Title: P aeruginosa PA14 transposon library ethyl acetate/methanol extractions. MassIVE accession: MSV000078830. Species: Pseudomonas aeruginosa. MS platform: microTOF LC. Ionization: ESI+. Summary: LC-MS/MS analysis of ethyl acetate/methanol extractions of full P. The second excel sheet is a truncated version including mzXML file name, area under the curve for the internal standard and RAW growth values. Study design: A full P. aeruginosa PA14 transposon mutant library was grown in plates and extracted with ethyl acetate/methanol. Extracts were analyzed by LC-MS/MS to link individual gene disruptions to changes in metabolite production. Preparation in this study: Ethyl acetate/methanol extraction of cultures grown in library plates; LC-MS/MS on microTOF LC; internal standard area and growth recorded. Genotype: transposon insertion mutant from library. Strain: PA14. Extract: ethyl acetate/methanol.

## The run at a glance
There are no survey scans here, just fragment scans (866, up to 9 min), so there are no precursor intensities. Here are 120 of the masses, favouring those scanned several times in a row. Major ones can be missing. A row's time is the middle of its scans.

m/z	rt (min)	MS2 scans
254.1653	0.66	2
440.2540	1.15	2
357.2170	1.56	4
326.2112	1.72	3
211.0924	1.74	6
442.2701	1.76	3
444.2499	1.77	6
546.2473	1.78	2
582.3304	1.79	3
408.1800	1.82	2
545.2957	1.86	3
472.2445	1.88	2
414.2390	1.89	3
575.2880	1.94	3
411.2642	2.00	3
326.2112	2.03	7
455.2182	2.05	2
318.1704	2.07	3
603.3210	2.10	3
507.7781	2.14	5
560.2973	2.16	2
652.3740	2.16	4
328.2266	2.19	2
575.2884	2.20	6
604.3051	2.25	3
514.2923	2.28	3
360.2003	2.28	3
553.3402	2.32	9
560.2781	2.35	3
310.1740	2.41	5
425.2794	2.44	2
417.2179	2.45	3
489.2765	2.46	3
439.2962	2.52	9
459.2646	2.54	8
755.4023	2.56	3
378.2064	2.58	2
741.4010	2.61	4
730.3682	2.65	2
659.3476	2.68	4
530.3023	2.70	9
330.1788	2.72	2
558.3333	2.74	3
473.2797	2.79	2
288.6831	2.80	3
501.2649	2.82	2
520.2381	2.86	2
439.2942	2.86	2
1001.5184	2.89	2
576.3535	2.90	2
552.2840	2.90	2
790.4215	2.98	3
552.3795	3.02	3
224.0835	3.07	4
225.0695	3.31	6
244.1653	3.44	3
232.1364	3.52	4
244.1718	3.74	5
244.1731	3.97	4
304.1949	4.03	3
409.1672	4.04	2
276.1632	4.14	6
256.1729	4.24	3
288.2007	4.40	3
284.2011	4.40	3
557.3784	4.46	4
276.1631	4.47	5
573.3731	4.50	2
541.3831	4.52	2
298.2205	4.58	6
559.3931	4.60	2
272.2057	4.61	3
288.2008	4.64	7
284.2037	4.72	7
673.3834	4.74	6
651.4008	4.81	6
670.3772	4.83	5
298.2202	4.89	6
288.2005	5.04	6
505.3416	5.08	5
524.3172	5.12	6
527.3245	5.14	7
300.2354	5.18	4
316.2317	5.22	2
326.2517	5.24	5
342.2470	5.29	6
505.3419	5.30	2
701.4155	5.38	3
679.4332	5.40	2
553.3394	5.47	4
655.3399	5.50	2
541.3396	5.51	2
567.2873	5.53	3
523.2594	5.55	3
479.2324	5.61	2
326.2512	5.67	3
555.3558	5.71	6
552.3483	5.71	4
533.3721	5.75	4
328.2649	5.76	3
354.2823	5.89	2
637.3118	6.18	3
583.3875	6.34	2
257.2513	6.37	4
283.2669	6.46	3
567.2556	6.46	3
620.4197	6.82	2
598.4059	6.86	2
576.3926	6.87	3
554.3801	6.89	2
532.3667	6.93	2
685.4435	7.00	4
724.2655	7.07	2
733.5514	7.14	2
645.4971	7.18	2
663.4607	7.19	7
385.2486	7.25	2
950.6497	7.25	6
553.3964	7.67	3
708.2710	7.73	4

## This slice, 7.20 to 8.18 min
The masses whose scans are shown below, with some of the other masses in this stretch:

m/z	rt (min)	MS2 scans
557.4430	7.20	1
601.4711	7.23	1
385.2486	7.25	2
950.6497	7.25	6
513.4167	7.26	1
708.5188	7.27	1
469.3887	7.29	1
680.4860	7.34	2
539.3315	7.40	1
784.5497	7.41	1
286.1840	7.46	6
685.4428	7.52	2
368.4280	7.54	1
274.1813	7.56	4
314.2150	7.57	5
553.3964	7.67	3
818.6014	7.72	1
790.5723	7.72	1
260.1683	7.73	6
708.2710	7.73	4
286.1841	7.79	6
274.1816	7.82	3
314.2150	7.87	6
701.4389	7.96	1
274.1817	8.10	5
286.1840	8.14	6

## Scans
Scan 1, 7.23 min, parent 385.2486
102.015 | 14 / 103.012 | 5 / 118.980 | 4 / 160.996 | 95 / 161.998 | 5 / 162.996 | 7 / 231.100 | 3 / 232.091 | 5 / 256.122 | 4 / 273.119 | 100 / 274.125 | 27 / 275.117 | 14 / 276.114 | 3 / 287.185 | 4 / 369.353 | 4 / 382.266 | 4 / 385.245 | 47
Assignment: Likely formula C19H36N4S2 ([M+H]+, ion C19H37N4S2+).
Candidates for C19H36N4S2 [M+H]+, with the chance of each: 4,6-bis(octylsulfanyl)-1,3,5-triazin-2-amine, CCCCCCCCSc1nc(N)nc(SCCCCCCCC)n1, p=23%; 6-(dioctylamino)-1H-1,3,5-triazine-2,4-dithione, CCCCCCCCN(CCCCCCCC)c1nc(=S)[nH]c(=S)[nH]1, p=9%; CCCCC(CC)CSc1nc(N)nc(SCC(CC)CCCC)n1 (in silico), p=7%; 6-[bis(2-ethylhexyl)amino]-1H-1,3,5-triazine-2,4-dithione, CCCCC(CC)CN(CC(CC)CCCC)c1nc(=S)[nH]c(=S)[nH]1, p=3%; none of these, p=58%
Fragment ions: m/z 273.119 C11H21N4S2+; m/z 385.245 C19H37N4S2+ precursor

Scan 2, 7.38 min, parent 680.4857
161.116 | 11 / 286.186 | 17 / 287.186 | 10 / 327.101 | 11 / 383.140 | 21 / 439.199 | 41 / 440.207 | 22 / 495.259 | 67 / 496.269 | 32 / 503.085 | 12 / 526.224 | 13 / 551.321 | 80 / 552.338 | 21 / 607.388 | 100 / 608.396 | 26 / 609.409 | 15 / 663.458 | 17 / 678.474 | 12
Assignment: [M+NH4]+ of C42H63O4P, probably Tris(2,4-di-tert-butylphenyl)phosphate, CC(C)(C)c1ccc(OP(=O)(Oc2ccc(C(C)(C)C)cc2C(C)(C)C)Oc2ccc(C(C)(C)C)cc2C(C)(C)C)c(C(C)(C)C)c1.
Candidates for C42H63O4P [M+NH4]+, with the chance of each: Tris(2,4-di-tert-butylphenyl)phosphate, CC(C)(C)c1ccc(OP(=O)(Oc2ccc(C(C)(C)C)cc2C(C)(C)C)Oc2ccc(C(C)(C)C)cc2C(C)(C)C)c(C(C)(C)C)c1, p=81%; none of these, p=19%
Fragment ions: m/z 383.140 C22H24O4P+; m/z 439.199 C26H32O4P+; m/z 607.388 C38H56O4P+; m/z 609.409 C38H58O4P+; m/z 663.458 C42H64O4P+

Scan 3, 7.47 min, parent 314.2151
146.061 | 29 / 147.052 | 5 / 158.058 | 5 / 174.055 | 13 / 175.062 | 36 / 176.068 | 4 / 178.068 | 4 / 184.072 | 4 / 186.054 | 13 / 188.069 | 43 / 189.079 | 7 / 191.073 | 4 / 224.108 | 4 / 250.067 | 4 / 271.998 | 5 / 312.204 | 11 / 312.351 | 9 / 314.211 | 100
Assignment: Reads as metal adduct ion.

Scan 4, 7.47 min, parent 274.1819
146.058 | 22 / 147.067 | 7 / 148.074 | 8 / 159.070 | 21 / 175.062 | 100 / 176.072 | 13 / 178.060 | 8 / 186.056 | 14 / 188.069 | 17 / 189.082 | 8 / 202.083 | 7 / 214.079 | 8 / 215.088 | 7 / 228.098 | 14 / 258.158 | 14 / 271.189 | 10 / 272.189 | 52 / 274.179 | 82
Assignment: Likely formula C17H23NO2 ([M+H]+, ion C17H24NO2+).
Candidates for C17H23NO2 [M+H]+, with the chance of each: 3-hydroxy-2-octyl-1H-quinolin-4-one, CCCCCCCCc1nc2ccccc2c(O)c1O (in silico), p=7%; 1-hydroxy-2-octylquinolin-4-one, CCCCCCCCc1cc(=O)c2ccccc2n1O, p=7%; none of these, p=86%
Fragment ions: m/z 146.058 C9H8NO+; m/z 176.072 C10H10NO2+; m/z 188.069 C11H10NO2+; m/z 274.179 C17H24NO2+ precursor

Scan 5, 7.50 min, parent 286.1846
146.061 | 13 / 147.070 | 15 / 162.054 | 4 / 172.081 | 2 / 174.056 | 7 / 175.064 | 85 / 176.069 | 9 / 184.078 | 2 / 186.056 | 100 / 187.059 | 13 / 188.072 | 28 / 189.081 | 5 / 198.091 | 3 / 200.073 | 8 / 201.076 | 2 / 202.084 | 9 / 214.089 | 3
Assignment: Likely calcium adduct ion: CaC15H29NNa+.

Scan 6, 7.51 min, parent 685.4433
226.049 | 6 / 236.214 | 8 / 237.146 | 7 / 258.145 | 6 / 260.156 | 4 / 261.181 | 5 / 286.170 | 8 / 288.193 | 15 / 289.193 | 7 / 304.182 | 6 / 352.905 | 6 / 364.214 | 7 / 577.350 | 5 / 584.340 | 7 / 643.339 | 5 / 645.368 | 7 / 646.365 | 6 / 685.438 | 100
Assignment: Best ion formula, uncertain: C42H63NaO4P+. Another ion of the same compound would help confirm this.

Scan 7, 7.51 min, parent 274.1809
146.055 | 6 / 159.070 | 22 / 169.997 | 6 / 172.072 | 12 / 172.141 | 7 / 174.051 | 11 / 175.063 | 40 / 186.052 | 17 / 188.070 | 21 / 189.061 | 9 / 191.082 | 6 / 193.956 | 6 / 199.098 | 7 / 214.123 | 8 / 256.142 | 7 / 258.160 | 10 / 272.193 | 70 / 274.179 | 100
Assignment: Best ion formula, uncertain: C17H24NO2+. This scan alone may not settle the call.

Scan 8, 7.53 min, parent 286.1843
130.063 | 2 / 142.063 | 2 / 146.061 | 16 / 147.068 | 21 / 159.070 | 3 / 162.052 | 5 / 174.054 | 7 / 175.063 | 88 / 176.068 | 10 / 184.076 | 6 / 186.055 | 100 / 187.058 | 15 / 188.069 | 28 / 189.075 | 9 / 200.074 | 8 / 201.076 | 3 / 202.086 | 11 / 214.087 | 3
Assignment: Likely calcium adduct ion: CaC15H29NNa+.

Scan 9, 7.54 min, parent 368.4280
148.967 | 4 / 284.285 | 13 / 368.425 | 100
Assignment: Best ion formula, uncertain: C25H54N+. This scan alone may not settle the call.

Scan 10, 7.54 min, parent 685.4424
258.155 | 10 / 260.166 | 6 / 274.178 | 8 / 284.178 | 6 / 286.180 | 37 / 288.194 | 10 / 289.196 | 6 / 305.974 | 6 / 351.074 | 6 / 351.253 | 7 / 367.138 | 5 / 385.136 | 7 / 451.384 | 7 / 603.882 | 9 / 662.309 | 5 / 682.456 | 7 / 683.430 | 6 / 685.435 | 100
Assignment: Best ion formula, uncertain: C42H63NaO4P+. Another ion of the same compound would help confirm this.

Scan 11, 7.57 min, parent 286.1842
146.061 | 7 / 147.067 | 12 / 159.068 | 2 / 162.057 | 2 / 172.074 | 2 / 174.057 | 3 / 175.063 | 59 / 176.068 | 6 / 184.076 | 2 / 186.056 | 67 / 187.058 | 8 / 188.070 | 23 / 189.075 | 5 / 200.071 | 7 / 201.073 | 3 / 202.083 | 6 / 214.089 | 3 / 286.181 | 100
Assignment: Likely calcium adduct ion: CaC15H29NNa+.

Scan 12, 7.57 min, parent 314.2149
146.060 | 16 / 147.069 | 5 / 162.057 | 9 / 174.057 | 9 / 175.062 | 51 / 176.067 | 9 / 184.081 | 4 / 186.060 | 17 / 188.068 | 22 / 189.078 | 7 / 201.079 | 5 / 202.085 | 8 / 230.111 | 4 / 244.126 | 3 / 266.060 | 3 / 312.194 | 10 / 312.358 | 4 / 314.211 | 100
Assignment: Reads as metal adduct ion.

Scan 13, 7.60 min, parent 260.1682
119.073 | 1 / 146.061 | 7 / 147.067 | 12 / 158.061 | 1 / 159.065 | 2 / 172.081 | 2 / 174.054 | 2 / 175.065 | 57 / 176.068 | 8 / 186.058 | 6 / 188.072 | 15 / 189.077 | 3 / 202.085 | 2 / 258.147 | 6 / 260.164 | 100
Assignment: Likely formula C16H21NO2 ([M+H]+, ion C16H22NO2+).

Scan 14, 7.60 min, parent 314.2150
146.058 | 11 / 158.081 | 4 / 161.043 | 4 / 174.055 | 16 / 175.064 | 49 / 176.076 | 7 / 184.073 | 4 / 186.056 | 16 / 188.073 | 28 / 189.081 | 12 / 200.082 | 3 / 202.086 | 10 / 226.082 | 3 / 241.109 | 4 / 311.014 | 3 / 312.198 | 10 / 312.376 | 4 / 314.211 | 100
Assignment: Reads as metal adduct ion.

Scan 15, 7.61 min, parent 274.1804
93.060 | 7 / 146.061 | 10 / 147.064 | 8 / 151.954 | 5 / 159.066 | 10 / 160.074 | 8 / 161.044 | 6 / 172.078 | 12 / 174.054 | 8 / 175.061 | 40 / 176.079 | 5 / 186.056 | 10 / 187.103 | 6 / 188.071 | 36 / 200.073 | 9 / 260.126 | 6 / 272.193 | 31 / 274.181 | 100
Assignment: Likely formula C17H23NO2 ([M+H]+, ion C17H24NO2+).
Candidates for C17H23NO2 [M+H]+, with the chance of each: 3-hydroxy-2-octyl-1H-quinolin-4-one, CCCCCCCCc1nc2ccccc2c(O)c1O (in silico), p=8%; 4-hydroxy-3-octyl-1H-quinolin-2-one, CCCCCCCCc1c(O)c2ccccc2[nH]c1=O, p=4%; none of these, p=88%
Fragment ions: m/z 146.061 C9H8NO+; m/z 160.074 C10H10NO+; m/z 174.054 C10H8NO2+; m/z 188.071 C11H10NO2+; m/z 274.181 C17H24NO2+ precursor

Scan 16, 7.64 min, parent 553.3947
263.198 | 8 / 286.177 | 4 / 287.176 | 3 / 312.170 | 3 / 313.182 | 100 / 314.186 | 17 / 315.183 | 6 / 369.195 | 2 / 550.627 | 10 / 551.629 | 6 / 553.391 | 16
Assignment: Best ion formula, uncertain: C30H58NaO5S+. This scan alone may not settle the call.
Candidates for C30H58O5S [M+Na]+, with the chance of each: Didodecyl 3,3'-sulphinylbispropionate, CCCCCCCCCCCCOC(=O)CC[S+]([O-])CCC(=O)OCCCCCCCCCCCC, p=24%; none of these, p=76%

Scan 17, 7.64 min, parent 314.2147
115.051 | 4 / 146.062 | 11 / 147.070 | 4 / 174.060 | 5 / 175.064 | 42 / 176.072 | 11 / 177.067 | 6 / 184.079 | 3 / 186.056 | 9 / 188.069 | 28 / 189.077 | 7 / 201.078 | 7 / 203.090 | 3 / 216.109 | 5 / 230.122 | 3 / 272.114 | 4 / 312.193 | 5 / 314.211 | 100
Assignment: Reads as metal adduct ion.

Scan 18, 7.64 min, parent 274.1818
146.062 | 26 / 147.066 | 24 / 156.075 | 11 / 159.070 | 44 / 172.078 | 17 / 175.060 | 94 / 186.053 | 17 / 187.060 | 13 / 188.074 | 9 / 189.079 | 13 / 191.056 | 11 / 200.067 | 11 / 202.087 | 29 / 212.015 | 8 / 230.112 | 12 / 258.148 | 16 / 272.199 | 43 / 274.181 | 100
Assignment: Best ion formula, uncertain: C17H24NO2+. Some main peaks are unassigned, so the spectrum may be mixed.

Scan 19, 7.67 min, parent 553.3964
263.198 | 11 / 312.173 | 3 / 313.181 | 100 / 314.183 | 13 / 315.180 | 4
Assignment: Likely formula C30H58O5S ([M+Na]+, ion C30H58NaO5S+).
Candidates for C30H58O5S [M+Na]+, with the chance of each: Didodecyl 3,3'-sulphinylbispropionate, CCCCCCCCCCCCOC(=O)CC[S+]([O-])CCC(=O)OCCCCCCCCCCCC, p=37%; none of these, p=63%

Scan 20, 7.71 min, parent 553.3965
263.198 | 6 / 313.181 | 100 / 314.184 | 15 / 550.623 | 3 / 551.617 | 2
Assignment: Likely formula C30H58O5S ([M+Na]+, ion C30H58NaO5S+).
Candidates for C30H58O5S [M+Na]+, with the chance of each: Didodecyl 3,3'-sulphinylbispropionate, CCCCCCCCCCCCOC(=O)CC[S+]([O-])CCC(=O)OCCCCCCCCCCCC, p=37%; none of these, p=63%

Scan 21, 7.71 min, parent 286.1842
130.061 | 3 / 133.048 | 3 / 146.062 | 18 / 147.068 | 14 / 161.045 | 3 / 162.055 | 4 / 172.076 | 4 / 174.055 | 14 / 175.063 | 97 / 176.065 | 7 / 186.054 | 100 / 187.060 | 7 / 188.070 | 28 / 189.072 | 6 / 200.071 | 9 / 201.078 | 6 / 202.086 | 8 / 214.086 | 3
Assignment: Likely calcium adduct ion: CaC15H29NNa+.

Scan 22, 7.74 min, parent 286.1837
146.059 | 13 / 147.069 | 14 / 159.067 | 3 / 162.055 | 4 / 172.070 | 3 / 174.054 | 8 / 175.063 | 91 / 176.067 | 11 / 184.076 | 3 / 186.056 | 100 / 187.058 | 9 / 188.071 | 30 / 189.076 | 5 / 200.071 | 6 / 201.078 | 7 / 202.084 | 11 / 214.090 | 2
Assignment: Likely calcium adduct ion: CaC15H29NNa+.

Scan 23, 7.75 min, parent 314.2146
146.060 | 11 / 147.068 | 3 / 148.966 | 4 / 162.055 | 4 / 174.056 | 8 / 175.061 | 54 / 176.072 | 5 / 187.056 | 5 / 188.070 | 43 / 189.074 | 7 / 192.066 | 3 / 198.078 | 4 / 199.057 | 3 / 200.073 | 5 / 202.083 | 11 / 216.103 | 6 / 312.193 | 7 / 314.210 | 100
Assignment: Reads as metal adduct ion.

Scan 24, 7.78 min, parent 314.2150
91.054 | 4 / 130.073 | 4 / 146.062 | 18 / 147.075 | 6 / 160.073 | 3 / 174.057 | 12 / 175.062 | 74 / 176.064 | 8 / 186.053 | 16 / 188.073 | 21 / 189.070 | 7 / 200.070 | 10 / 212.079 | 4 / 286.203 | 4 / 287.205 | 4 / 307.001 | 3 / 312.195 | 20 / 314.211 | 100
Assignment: Reads as metal adduct ion.

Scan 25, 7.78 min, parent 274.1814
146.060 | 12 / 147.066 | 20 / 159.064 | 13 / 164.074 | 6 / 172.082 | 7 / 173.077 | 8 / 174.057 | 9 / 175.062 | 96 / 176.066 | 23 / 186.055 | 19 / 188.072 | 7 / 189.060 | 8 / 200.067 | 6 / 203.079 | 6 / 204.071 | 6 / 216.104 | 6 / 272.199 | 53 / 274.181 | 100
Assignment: Likely formula C17H23NO2 ([M+H]+, ion C17H24NO2+).
Candidates for C17H23NO2 [M+H]+, with the chance of each: CCCCCCCc1[nH]c2ccccc2c(=O)c1OC (in silico), p=5%; 2-heptyl-1-methoxy-4(1H)-quinolinone, CCCCCCCc1cc(=O)c2ccccc2n1OC, p=5%; 3-hydroxy-2-octyl-1H-quinolin-4-one, CCCCCCCCc1nc2ccccc2c(O)c1O (in silico), p=4%; none of these, p=86%
Fragment ions: m/z 146.060 C9H8NO+; m/z 188.072 C11H10NO2+; m/z 216.104 C13H14NO2+; m/z 274.181 C17H24NO2+ precursor

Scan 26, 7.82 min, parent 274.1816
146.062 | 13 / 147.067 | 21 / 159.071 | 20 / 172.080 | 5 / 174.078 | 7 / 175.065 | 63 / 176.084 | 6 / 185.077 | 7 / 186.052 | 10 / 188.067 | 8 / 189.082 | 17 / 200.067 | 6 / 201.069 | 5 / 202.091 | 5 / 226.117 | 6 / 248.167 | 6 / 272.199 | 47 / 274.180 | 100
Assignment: Best ion formula, uncertain: C17H24NO2+. This scan alone may not settle the call. Some main peaks are unassigned, so the spectrum may be mixed.

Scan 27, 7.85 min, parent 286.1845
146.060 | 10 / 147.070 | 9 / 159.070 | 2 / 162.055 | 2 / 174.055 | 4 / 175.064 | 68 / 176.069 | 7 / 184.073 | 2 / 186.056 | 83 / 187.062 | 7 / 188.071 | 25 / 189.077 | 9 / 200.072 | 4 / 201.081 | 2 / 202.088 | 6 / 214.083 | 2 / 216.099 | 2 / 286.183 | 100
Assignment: Likely calcium adduct ion: CaC15H29NNa+.

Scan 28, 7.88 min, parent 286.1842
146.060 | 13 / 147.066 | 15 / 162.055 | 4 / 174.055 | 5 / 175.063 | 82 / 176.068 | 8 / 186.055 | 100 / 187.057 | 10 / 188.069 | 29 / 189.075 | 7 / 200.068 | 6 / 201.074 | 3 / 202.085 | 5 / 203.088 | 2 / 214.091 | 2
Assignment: Likely calcium adduct ion: CaC15H29NNa+.

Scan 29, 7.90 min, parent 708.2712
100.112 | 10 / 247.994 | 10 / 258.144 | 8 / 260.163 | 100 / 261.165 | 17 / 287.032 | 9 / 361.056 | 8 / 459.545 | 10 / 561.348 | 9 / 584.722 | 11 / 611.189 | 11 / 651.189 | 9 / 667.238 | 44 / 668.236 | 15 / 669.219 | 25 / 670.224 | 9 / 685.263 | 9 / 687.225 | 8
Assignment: Best ion formula, uncertain: C30H46NO18+.
Fragment ions: m/z 100.112 C6H14N+; m/z 260.163 C16H22NO2+; m/z 361.056 C17H13O9+; m/z 611.189 C24H35O18+; m/z 667.238 C28H43O18+; m/z 668.236 C27H42NO18+

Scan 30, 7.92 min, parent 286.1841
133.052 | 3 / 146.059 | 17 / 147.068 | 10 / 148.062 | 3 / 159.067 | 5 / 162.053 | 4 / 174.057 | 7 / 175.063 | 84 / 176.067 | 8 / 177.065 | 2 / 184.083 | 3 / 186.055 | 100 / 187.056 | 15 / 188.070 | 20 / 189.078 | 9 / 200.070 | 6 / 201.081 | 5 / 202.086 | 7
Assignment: Likely calcium adduct ion: CaC15H29NNa+.

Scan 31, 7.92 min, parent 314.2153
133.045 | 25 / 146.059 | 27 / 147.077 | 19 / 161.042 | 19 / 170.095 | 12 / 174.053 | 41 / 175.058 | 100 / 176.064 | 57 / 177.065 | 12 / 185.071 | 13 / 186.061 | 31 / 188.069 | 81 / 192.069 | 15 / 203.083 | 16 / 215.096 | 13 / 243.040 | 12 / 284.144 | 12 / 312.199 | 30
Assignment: Reads as metal adduct ion.

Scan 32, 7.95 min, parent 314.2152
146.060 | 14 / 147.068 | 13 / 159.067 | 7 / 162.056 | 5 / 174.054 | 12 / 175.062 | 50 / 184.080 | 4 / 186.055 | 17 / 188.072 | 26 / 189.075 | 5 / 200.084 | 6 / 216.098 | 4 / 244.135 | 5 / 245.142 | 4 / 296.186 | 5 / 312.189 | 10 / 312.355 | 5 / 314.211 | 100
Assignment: Reads as metal adduct ion.

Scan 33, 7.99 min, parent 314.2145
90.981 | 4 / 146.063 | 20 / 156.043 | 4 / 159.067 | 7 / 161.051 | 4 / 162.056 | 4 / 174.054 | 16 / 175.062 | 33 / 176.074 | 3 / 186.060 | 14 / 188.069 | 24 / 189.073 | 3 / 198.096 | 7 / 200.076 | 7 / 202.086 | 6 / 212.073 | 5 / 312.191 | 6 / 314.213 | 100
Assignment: Likely formula C20H27NO2 ([M+H]+, ion C20H28NO2+). This scan alone may not settle the call.
Candidates for C20H27NO2 [M+H]+, with the chance of each: 1-hydroxy-2-[(Z)-undec-4-enyl]quinolin-4-one, CCCCCCC=CCCCc1cc(=O)c2ccccc2n1O, p=18%; CCCCCCC=CCCCc1[nH]c2ccccc2c(=O)c1O (in silico), p=3%; none of these, p=79%
Fragment ions: m/z 156.043 C10H6NO+; m/z 162.056 C9H8NO2+; m/z 174.054 C10H8NO2+; m/z 188.069 C11H10NO2+; m/z 202.086 C12H12NO2+; m/z 314.213 C20H28NO2+ precursor

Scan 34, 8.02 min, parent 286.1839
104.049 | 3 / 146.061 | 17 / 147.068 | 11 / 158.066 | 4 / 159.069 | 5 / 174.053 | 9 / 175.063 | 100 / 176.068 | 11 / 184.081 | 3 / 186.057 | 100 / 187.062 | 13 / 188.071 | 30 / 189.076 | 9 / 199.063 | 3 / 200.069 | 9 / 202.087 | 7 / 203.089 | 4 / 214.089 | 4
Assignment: Likely calcium adduct ion: CaC15H29NNa+.

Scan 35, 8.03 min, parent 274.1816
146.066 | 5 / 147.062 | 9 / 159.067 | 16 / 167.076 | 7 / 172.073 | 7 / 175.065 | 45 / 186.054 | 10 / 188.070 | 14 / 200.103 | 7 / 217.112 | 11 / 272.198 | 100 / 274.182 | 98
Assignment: Best ion formula, uncertain: C17H24NO2+. This scan alone may not settle the call.

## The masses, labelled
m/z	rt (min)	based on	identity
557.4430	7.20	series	likely a PEG-type polymer or detergent, in a series with steps of C2H4O
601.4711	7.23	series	likely a PEG-type polymer or detergent, in a series with steps of C2H4O
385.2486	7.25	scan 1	probably C19H36N4S2 [M+H]+
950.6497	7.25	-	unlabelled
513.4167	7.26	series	likely a PEG-type polymer or detergent, in a series with steps of C2H4O
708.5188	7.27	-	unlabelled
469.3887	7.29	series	likely a PEG-type polymer or detergent, in a series with steps of C2H4O
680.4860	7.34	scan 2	likely Tris(2,4-di-tert-butylphenyl)phosphate, C42H63O4P [M+NH4]+, usually a lab contaminant
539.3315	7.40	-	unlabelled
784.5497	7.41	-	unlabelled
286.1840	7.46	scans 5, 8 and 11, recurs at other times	probably a calcium adduct ion (perhaps background, or a peak's tail)
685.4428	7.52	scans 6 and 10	tentatively C42H63NaO4P+
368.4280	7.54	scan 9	tentatively C25H54N+
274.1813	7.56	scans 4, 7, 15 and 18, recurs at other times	probably C17H23NO2 [M+H]+ (perhaps background, or a peak's tail)
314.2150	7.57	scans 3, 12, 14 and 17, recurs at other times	probably a metal adduct ion (perhaps background, or a peak's tail)
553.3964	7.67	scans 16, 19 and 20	probably C30H58O5S [M+Na]+
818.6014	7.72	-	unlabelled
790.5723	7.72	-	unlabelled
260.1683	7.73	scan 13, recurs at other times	probably C16H21NO2 [M+H]+ (perhaps background, or a peak's tail)
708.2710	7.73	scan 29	tentatively C30H46NO18+
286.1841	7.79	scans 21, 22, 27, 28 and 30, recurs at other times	probably a calcium adduct ion (perhaps background, or a peak's tail)
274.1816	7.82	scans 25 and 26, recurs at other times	probably C17H23NO2 [M+H]+ (perhaps background, or a peak's tail)
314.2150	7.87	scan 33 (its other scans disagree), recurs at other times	probably C20H27NO2 [M+H]+ (perhaps background, or a peak's tail)
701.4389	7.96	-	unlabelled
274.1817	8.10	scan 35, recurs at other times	tentatively C17H24NO2+ (perhaps background, or a peak's tail)
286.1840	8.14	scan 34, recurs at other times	probably a calcium adduct ion (perhaps background, or a peak's tail)